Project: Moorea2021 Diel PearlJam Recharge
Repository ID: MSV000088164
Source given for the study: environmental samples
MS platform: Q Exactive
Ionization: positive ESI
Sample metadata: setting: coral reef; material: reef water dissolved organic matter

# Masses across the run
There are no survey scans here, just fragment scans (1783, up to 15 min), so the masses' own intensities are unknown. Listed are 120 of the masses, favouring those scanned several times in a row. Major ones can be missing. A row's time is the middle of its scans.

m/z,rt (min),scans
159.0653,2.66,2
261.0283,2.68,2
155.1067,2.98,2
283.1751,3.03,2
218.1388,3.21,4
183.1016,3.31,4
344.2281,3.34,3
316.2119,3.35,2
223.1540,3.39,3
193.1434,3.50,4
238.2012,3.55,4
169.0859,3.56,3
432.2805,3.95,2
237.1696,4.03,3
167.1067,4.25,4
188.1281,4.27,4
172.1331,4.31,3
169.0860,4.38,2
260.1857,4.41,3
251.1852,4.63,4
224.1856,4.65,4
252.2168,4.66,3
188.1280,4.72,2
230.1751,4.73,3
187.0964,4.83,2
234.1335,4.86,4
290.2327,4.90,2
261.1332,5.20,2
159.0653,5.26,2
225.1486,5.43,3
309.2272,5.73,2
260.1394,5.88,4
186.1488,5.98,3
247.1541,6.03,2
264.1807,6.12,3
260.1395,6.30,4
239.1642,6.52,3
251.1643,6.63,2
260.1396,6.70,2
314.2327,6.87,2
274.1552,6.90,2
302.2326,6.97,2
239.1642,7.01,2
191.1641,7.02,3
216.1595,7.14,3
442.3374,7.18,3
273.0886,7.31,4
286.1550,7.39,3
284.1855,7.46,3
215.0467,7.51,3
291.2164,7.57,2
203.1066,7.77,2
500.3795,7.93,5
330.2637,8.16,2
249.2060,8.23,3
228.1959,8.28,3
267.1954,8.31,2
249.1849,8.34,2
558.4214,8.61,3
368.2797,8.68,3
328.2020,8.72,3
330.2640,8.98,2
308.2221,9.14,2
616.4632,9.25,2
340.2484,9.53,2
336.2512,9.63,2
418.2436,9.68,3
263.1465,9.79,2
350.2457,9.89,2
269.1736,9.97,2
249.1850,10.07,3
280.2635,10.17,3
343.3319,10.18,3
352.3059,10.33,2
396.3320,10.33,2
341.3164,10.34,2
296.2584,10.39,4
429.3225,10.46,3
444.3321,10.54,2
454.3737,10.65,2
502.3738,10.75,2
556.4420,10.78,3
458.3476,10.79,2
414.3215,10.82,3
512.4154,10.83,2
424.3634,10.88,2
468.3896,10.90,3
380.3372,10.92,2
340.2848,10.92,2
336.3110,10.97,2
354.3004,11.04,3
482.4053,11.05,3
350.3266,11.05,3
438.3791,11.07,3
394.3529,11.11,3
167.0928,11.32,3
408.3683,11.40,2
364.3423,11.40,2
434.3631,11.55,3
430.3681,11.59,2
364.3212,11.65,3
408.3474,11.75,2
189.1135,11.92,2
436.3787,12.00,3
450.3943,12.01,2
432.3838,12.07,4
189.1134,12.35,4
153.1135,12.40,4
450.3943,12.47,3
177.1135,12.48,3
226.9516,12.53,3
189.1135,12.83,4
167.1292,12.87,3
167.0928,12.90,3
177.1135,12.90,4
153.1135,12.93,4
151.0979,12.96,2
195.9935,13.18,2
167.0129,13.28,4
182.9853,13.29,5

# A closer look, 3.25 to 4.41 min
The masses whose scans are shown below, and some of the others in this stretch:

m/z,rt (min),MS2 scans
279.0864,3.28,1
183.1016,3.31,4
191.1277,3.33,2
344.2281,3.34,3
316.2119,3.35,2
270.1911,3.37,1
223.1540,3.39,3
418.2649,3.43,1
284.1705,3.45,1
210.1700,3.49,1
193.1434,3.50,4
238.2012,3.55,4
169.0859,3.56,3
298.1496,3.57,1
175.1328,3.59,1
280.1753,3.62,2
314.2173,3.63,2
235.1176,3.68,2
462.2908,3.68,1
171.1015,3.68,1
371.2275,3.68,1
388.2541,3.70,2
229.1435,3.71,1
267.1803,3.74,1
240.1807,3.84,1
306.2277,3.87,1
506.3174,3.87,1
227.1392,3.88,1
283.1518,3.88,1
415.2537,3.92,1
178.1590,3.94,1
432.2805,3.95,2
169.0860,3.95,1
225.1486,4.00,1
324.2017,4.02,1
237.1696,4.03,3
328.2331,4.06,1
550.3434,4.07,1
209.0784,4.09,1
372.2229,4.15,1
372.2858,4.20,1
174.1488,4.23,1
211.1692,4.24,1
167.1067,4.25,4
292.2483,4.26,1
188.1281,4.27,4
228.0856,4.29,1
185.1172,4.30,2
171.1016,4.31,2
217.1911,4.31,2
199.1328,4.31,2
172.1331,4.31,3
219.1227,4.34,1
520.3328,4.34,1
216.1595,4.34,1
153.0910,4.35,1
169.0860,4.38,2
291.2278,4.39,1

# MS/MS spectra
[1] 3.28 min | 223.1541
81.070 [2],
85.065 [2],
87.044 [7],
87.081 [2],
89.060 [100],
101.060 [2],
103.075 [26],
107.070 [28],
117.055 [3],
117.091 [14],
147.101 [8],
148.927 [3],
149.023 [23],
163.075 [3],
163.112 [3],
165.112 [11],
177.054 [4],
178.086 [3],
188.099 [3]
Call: C10H23O5+; most likely C10H22O5 as [M+H]+. No structure assigned. Likely class: Organooxygen compounds.
Chance of each structure for C10H22O5 [M+H]+:
CC(O)COC(C)COCCOCCO (in silico) 16%
2-[2-[2-(2-hydroxyethoxy)ethoxy]propoxy]propan-1-ol, CC(CO)OCC(C)OCCOCCO 8%
CC(CO)OC(C)COCCOCCO (in silico) 3%
other 73%
Assigned peaks:
87.044 C4H7O2+
89.060 C4H9O2+ (C6H14O3 lost)
103.075 C5H11O2+ (C5H12O3 lost)
107.070 C4H11O3+ (C6H12O2 lost)
117.091 C6H13O2+ (C4H10O3 lost)
147.101 C7H15O3+ (C3H8O2 lost)
165.112 C7H17O4+ (C3H6O lost)

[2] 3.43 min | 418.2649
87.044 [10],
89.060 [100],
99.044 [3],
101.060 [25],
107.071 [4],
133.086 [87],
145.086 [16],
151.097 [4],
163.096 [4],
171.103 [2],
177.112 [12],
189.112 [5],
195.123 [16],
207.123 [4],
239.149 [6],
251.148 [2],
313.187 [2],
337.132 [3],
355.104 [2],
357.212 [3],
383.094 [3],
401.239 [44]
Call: C17H40NO10+; most likely C17H36O10 as [M+NH4]+. No structure assigned. Likely class: Glycerolipids.
Chance of each structure for C17H36O10 [M+NH4]+:
OCCOCCOCCOCCOCCOCC(O)COCCOCCO (in silico) 8%
OCCOCCOCCOCCOCC(O)COCCOCCOCCO (in silico) 7%
other 85%
Assigned peaks:
87.044 C4H7O2+
89.060 C4H9O2+
101.060 C5H9O2+
133.086 C6H13O3+
145.086 C7H13O3+
151.097 C6H15O4+
177.112 C8H17O4+
189.112 C9H17O4+
195.123 C8H19O5+
207.123 C9H19O5+
239.149 C10H23O6+ (C7H17NO4 lost)
401.239 C17H37O10+ (NH3 lost)

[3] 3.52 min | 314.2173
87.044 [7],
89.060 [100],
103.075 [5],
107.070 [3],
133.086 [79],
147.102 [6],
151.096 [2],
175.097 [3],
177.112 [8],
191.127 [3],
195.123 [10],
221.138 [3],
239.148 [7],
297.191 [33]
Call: C13H32NO7+; most likely C13H28O7 as [M+NH4]+. No structure assigned. Likely class: Organooxygen compounds.
Assigned peaks:
87.044 C4H7O2+
89.060 C4H9O2+
103.075 C5H11O2+
133.086 C6H13O3+
147.102 C7H15O3+
195.123 C8H19O5+ (C5H13NO2 lost)
297.191 C13H29O7+ (NH3 lost)

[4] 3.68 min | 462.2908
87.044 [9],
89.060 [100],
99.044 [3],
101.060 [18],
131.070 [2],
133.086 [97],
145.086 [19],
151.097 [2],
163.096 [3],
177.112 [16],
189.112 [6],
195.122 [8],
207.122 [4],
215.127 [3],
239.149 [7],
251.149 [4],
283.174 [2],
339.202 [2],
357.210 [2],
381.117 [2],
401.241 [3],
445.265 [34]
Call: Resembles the [M+NH4]+ spectrum of undecaethylene glycol (OCCOCCOCCOCCOCCOCCOCCOCCOCCOCCOCCO, m/z 520.3328); the precursor differs by -C3H6O. Likely C19H40O11, observed as [M+NH4]+. The link is tentative.
Assigned peaks:
87.044 C4H7O2+
89.060 C4H9O2+
131.070 C6H11O3+
133.086 C6H13O3+
163.096 C7H15O4+
177.112 C8H17O4+
445.265 C19H41O11+ (NH3 lost)

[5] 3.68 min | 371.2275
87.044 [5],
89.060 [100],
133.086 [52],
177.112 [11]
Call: [M+H]+ of C16H34O9: Octaethylene glycol, OCCOCCOCCOCCOCCOCCOCCOCCO. Likely class: Organooxygen compounds.
Chance of each structure for C16H34O9 [M+H]+:
Octaethylene glycol, OCCOCCOCCOCCOCCOCCOCCOCCO 92%
other 8%
Assigned peaks:
87.044 C4H7O2+
89.060 C4H9O2+ (piece *CCOCCO)
133.086 C6H13O3+ (piece *CCOCCOCCO)
177.112 C8H17O4+ (piece *CCOCCOCCOCCO)

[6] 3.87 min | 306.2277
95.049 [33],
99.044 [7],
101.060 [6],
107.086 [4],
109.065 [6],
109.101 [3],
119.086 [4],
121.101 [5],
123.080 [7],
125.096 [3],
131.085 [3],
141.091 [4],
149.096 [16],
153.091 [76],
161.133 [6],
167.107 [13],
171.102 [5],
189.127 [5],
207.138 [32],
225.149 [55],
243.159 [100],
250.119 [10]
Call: C15H32NO5+; most likely C15H28O5 as [M+NH4]+. No structure assigned.
Assigned peaks:
95.049 C6H7O+
99.044 C5H7O2+
101.060 C5H9O2+
109.065 C7H9O+
121.101 C9H13+
123.080 C8H11O+
141.091 C8H13O2+
149.096 C10H13O+
153.091 C9H13O2+
161.133 C12H17+
167.107 C10H15O2+
189.127 C13H17O+
207.138 C13H19O2+
225.149 C13H21O3+
243.159 C13H23O4+

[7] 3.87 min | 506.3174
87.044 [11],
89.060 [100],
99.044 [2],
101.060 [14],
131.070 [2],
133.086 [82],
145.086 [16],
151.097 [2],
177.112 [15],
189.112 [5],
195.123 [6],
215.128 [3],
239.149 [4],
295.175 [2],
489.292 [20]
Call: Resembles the [M+NH4]+ spectrum of undecaethylene glycol (OCCOCCOCCOCCOCCOCCOCCOCCOCCOCCOCCO, m/z 520.3328); the precursor differs by -CH2. That gives C21H44O12 ([M+NH4]+). Reads as one CH2 fewer (demethylated form or lower homolog). Treat the relationship as a lead only.
Assigned peaks:
87.044 C4H7O2+
89.060 C4H9O2+
131.070 C6H11O3+
133.086 C6H13O3+
177.112 C8H17O4+
489.292 C21H45O12+ (NH3 lost)

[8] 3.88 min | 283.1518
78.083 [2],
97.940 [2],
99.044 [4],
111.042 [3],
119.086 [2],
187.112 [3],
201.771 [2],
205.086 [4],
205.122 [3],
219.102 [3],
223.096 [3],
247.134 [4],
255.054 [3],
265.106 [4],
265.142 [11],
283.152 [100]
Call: Losses from the precursor: H2O to 265.142. By mass alone: 99.044 C5H7O2+. No formula scored well. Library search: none.

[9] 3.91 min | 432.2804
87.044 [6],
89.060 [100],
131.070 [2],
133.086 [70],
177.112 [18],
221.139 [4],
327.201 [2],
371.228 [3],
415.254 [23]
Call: Likely Nonaethylene glycol, OCCOCCOCCOCCOCCOCCOCCOCCOCCO (C18H38O10, [M+NH4]+). Likely class: Organooxygen compounds.
Chance of each structure for C18H38O10 [M+NH4]+:
Nonaethylene glycol, OCCOCCOCCOCCOCCOCCOCCOCCOCCO 88%
other 12%
Assigned peaks:
87.044 C4H7O2+
89.060 C4H9O2+ (piece *CCOCCO)
133.086 C6H13O3+ (piece *CCOCCOCCO)
177.112 C8H17O4+ (piece *CCOCCOCCOCCO)
415.254 C18H39O10+ (NH3 lost)

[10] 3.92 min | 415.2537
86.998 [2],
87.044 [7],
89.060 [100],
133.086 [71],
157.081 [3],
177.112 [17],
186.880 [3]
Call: Appears at about the same time as scan 9, and together they fit one molecule, C18H38O10, as [M+NH4]+ there and [M+H]+ here. The ion is then C18H39O10+.
Assigned peaks:
87.044 C4H7O2+
89.060 C4H9O2+
133.086 C6H13O3+
177.112 C8H17O4+

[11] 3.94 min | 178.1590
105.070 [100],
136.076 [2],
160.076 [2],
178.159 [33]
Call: The ion is C12H20N+.
Assigned peaks:
105.070 C8H9+ (C4H11N lost)
178.159 C12H20N+ precursor

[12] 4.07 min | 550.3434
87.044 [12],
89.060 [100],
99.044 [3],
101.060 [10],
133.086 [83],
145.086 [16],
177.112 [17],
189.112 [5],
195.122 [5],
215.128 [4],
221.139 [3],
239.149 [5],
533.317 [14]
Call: Tentatively OCCOCCOCCOCC(COCCOCCO)(COCCOCCO)COCCOCCO or a related isomer (C23H48O13, [M+NH4]+).
Assigned peaks:
87.044 C4H7O2+
89.060 C4H9O2+
101.060 C5H9O2+
133.086 C6H13O3+
145.086 C7H13O3+
177.112 C8H17O4+
189.112 C9H17O4+
195.122 C8H19O5+
239.149 C10H23O6+
533.317 C23H49O13+ (NH3 lost)

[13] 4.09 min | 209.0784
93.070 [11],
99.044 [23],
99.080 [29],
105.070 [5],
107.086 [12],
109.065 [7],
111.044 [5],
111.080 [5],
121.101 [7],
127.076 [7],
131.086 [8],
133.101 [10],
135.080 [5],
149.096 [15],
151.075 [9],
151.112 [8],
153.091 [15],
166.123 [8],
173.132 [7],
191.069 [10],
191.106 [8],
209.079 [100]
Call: By mass alone: 153.091 C9H13O2+, 127.076 C7H11O2+, 111.080 C7H11O+, 111.044 C6H7O2+, 109.065 C7H9O+, 107.086 C8H11+, 99.080 C6H11O+, 99.044 C5H7O2+, 93.070 C7H9+. Formula candidates: C9H14NaO4+, score 0.13. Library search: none.

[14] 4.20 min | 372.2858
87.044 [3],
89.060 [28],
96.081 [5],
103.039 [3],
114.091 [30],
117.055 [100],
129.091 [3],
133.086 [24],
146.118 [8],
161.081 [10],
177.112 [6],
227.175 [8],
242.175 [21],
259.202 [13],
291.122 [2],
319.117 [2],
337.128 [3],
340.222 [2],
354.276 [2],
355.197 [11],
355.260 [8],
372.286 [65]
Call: C19H38N3O4+; most likely C19H37N3O4 as [M+H]+. No structure assigned.
Chance of each structure for C19H37N3O4 [M+H]+:
COC(=O)CCCCCNC(=O)CCCCCNC(=O)CCCCCN (in silico) 16%
other 84%
Assigned peaks:
96.081 C6H10N+
114.091 C6H12NO+
117.055 C5H9O3+
146.118 C7H16NO2+
161.081 C7H13O4+
227.175 C12H23N2O2+ (C7H15NO2 lost)
242.175 C13H24NO3+ (C6H14N2O lost)
259.202 C13H27N2O3+ (C6H11NO lost)
355.260 C19H35N2O4+ (NH3 lost)
372.286 C19H38N3O4+ precursor

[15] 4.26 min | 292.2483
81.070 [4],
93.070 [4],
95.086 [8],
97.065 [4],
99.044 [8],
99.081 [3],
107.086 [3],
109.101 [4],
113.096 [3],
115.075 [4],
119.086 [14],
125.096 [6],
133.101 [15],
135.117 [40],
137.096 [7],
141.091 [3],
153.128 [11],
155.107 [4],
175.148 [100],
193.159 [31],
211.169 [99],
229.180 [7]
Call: Tentative composition C15H34NO4+.
Assigned peaks:
81.070 C6H9+
93.070 C7H9+
95.086 C7H11+
99.044 C5H7O2+
109.101 C8H13+
119.086 C9H11+
125.096 C8H13O+
133.101 C10H13+
135.117 C10H15+
137.096 C9H13O+
153.128 C10H17O+
155.107 C9H15O2+
175.148 C13H19+
193.159 C13H21O+
211.169 C13H23O2+
229.180 C13H25O3+

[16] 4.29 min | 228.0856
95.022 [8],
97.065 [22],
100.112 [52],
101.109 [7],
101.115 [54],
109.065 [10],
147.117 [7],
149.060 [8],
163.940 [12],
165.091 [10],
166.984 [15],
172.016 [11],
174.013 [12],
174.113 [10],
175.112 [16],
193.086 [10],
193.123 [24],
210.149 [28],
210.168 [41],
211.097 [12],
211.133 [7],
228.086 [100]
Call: By mass alone: 165.091 C10H13O2+, 109.065 C7H9O+, 100.112 C6H14N+, 97.065 C6H9O+. No formula scored well. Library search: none.

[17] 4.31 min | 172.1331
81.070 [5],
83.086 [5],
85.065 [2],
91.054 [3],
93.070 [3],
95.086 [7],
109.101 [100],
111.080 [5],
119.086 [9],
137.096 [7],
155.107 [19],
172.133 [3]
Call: The ion is C9H18NO2+.
Assigned peaks:
81.070 C6H9+ (C3H9NO2 lost)
83.086 C6H11+ (C3H7NO2 lost)
95.086 C7H11+ (C2H7NO2 lost)
109.101 C8H13+ (CH5NO2 lost)
111.080 C7H11O+ (C2H7NO lost)
119.086 C9H11+ (2 H2O + NH3 lost)
137.096 C9H13O+ (H2O + NH3 lost)
155.107 C9H15O2+ (NH3 lost)
172.133 C9H18NO2+ precursor

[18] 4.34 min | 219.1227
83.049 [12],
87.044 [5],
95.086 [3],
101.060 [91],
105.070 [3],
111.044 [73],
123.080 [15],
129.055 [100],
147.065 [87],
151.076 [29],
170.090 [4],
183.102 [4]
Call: C10H19O5+; most likely C10H18O5 as [M+H]+. No structure assigned.
Assigned peaks:
83.049 C5H7O+ (C5H12O4 lost)
87.044 C4H7O2+ (C6H12O3 lost)
101.060 C5H9O2+ (C5H10O3 lost)
111.044 C6H7O2+
123.080 C8H11O+
129.055 C6H9O3+ (C4H10O2 lost)
147.065 C6H11O4+ (C4H8O lost)
151.076 C9H11O2+

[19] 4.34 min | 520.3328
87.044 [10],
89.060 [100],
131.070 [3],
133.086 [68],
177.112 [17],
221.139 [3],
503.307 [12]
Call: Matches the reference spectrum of undecaethylene glycol. Formula C22H46O12, ion [M+NH4]+, structure OCCOCCOCCOCCOCCOCCOCCOCCOCCOCCOCCO. Compound class: Organic oxygen compounds / Organooxygen compounds.
Assigned peaks:
87.044 C4H7O2+
89.060 C4H9O2+ (piece *CCOCCO)
131.070 C6H11O3+
133.086 C6H13O3+ (piece *CCOCCOCCO)
177.112 C8H17O4+ (piece *CCOCCOCCOCCO)
221.139 C10H21O5+ (piece *CCOCCOCCOCCOCCO)
503.307 C22H47O12+ (NH3 lost)

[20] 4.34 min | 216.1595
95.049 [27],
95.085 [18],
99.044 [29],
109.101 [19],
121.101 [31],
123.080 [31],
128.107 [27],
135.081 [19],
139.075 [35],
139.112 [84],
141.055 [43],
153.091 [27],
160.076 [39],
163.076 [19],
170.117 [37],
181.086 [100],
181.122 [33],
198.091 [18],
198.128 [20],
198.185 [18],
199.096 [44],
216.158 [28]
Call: The ion is C11H22NO3+.
Assigned peaks:
95.049 C6H7O+
95.085 C7H11+ (C4H11NO3 lost)
99.044 C5H7O2+ (C6H15NO lost)
109.101 C8H13+ (C3H9NO3 lost)
121.101 C9H13+
123.080 C8H11O+
135.081 C9H11O+
139.075 C8H11O2+
139.112 C9H15O+ (C2H7NO2 lost)
153.091 C9H13O2+
170.117 C9H16NO2+ (C2H6O lost)
181.122 C11H17O2+ (H2O + NH3 lost)
216.158 C11H22NO3+ precursor

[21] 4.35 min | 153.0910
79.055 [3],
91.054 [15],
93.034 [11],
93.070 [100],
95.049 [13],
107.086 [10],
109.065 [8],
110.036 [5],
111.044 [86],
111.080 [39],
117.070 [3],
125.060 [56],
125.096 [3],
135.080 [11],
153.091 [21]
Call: The ion is C9H13O2+.
Assigned peaks:
91.054 C7H7+ (C2H6O2 lost)
93.034 C6H5O+ (C3H8O lost)
93.070 C7H9+ (C2H4O2 lost)
95.049 C6H7O+ (C3H6O lost)
107.086 C8H11+ (CH2O2 lost)
109.065 C7H9O+ (C2H4O lost)
111.044 C6H7O2+ (C3H6 lost)
111.080 C7H11O+ (C2H2O lost)
125.060 C7H9O2+ (C2H4 lost)
135.080 C9H11O+ (H2O lost)
153.091 C9H13O2+ precursor

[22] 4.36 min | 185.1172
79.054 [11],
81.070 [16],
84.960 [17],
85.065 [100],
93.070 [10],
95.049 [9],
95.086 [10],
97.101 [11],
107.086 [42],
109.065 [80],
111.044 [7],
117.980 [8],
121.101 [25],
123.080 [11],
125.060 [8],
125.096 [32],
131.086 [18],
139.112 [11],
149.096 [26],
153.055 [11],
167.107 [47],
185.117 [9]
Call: C10H17O3+; most likely C10H16O3 as [M+H]+. No structure assigned.
Chance of each structure for C10H16O3 [M+H]+:
3-isopropenyl-6-oxoheptanoic acid, C=C(C)C(CCC(C)=O)CC(=O)O 14%
other 86%
Assigned peaks:
79.054 C6H7+ (C4H10O3 lost)
81.070 C6H9+ (C4H8O3 lost)
85.065 C5H9O+ (C5H8O2 lost)
93.070 C7H9+ (C3H8O3 lost)
95.049 C6H7O+ (C4H10O2 lost)
95.086 C7H11+ (C3H6O3 lost)
97.101 C7H13+ (C3H4O3 lost)
107.086 C8H11+ (C2H6O3 lost)
109.065 C7H9O+ (C3H8O2 lost)
111.044 C6H7O2+ (C4H10O lost)
121.101 C9H13+ (CH2O2 + H2O lost)
123.080 C8H11O+ (C2H6O2 lost)
125.060 C7H9O2+ (C3H8O lost)
125.096 C8H13O+ (C2H4O2 lost)
131.086 C10H11+ (3 H2O lost)
139.112 C9H15O+ (CH2O2 lost)
149.096 C10H13O+ (2 H2O lost)
167.107 C10H15O2+ (H2O lost)
185.117 C10H17O3+ precursor

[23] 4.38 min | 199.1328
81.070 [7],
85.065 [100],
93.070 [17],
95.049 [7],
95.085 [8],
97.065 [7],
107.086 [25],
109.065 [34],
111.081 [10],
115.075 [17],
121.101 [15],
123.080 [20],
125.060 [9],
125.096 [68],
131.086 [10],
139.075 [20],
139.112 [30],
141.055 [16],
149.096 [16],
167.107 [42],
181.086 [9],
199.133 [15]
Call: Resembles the [M+H]+ spectrum of Methyl jasmonate (CCC=CCC1C(=O)CCC1CC(=O)OC, m/z 225.1485); the precursor differs by -C2H2. Likely C11H18O3, observed as [M+H]+. Treat the relationship as a lead only.
Assigned peaks:
81.070 C6H9+ (C5H10O3 lost)
85.065 C5H9O+ (C6H10O2 lost)
93.070 C7H9+ (C4H10O3 lost)
95.049 C6H7O+ (C5H12O2 lost)
95.085 C7H11+ (C4H8O3 lost)
97.065 C6H9O+ (C5H10O2 lost)
107.086 C8H11+ (C3H8O3 lost)
109.065 C7H9O+ (C4H10O2 lost)
111.081 C7H11O+ (C4H8O2 lost)
121.101 C9H13+ (C2H6O3 lost)
123.080 C8H11O+ (C3H8O2 lost)
125.060 C7H9O2+ (C4H10O lost)
125.096 C8H13O+ (C3H6O2 lost)
131.086 C10H11+
139.075 C8H11O2+ (C3H8O lost)
139.112 C9H15O+ (C2H4O2 lost)
149.096 C10H13O+
167.107 C10H15O2+ (CH4O lost)
199.133 C11H19O3+ precursor

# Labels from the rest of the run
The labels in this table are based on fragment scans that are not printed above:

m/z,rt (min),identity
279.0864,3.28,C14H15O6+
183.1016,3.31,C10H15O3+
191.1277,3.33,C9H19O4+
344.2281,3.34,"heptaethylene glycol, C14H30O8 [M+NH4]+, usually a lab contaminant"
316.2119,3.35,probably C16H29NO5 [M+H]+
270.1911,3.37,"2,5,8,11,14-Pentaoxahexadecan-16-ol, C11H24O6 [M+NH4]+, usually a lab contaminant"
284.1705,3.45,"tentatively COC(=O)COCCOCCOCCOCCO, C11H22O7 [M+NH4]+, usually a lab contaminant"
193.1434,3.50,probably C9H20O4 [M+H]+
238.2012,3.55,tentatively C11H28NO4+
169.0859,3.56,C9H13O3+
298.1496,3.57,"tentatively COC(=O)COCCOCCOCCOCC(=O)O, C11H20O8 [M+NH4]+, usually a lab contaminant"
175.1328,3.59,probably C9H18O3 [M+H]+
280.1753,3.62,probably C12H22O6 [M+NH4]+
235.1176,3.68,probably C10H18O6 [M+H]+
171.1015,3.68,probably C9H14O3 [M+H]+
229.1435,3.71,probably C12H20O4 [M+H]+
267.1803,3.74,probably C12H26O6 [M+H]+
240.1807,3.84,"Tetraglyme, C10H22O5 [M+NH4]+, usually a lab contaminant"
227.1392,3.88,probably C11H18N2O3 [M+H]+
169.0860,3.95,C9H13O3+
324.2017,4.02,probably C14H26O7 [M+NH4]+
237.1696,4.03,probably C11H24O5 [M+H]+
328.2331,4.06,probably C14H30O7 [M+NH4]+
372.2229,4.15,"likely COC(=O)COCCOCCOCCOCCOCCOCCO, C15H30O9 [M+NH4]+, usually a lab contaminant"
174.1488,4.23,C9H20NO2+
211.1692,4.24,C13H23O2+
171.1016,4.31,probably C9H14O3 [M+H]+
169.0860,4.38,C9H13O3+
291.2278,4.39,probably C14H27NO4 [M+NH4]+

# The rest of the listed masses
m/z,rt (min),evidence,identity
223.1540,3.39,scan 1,probably C10H22O5 [M+H]+
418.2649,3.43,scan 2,"probably C17H36O10 [M+NH4]+, in a PEG-type series, so probably a contaminant"
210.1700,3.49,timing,probably [M+NH4]+ of the molecule that gives 193.1434 (C9H20O4)
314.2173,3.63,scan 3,probably C13H28O7 [M+NH4]+
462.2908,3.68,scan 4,"probably C19H40O11 [M+NH4]+, in a PEG-type series, so probably a contaminant"
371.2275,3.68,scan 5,"Octaethylene glycol, C16H34O9 [M+H]+, usually a lab contaminant"
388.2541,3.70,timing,"probably [M+NH4]+ of the molecule that gives 371.2275 (Octaethylene glycol), usually a lab contaminant"
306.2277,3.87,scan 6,probably C15H28O5 [M+NH4]+
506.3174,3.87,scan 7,"probably C21H44O12 [M+NH4]+, in a PEG-type series, so probably a contaminant"
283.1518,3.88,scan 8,unassigned
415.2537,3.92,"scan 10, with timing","probably [M+H]+ of the molecule that gives 432.2805 (likely Nonaethylene glycol), usually a lab contaminant"
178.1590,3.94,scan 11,C12H20N+
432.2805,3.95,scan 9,"likely Nonaethylene glycol, C18H38O10 [M+NH4]+, usually a lab contaminant"
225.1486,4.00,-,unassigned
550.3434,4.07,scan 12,"tentatively OCCOCCOCCOCC(COCCOCCO)(COCCOCCO)COCCOCCO or an isomer, C23H48O13 [M+NH4]+, usually a lab contaminant"
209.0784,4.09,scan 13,unassigned
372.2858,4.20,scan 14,probably C19H37N3O4 [M+H]+
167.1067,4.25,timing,probably [M+H-H2O]+ of the molecule that gives 185.1172 (C10H16O3)
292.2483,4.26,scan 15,tentatively C15H34NO4+
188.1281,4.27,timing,probably [M+NH4]+ of the molecule that gives 171.1016 (C9H14O3)
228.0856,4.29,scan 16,unassigned
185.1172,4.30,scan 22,probably C10H16O3 [M+H]+
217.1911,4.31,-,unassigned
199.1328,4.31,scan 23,probably C11H18O3 [M+H]+
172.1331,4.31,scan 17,C9H18NO2+
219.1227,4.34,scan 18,probably C10H18O5 [M+H]+
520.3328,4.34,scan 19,"putatively undecaethylene glycol, C22H46O12 [M+NH4]+, usually a lab contaminant"
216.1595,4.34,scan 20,C11H22NO3+
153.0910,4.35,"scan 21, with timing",probably [M+H-H2O]+ of the molecule that gives 171.1016 (C9H14O3)

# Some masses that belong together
- At 3.50 min, 2 masses probably come from one molecule, C9H20O4: 193.1434 [M+H]+ and 210.1700 [M+NH4]+.
- At 3.68 min, 2 masses probably come from one molecule, Octaethylene glycol (C16H34O9), usually a lab contaminant: 371.2275 [M+H]+ and 388.2541 [M+NH4]+.
- At 3.95 min, 2 masses probably come from one molecule, likely Nonaethylene glycol (C18H38O10), usually a lab contaminant: 432.2805 [M+NH4]+ and 415.2537 [M+H]+.
- At 4.30 min, 2 masses probably come from one molecule, C10H16O3: 185.1172 [M+H]+ and 167.1067 [M+H-H2O]+.
- At 4.31 min, 3 masses probably come from one molecule, C9H14O3: 171.1016 [M+H]+, 188.1281 [M+NH4]+ and 153.0910 [M+H-H2O]+.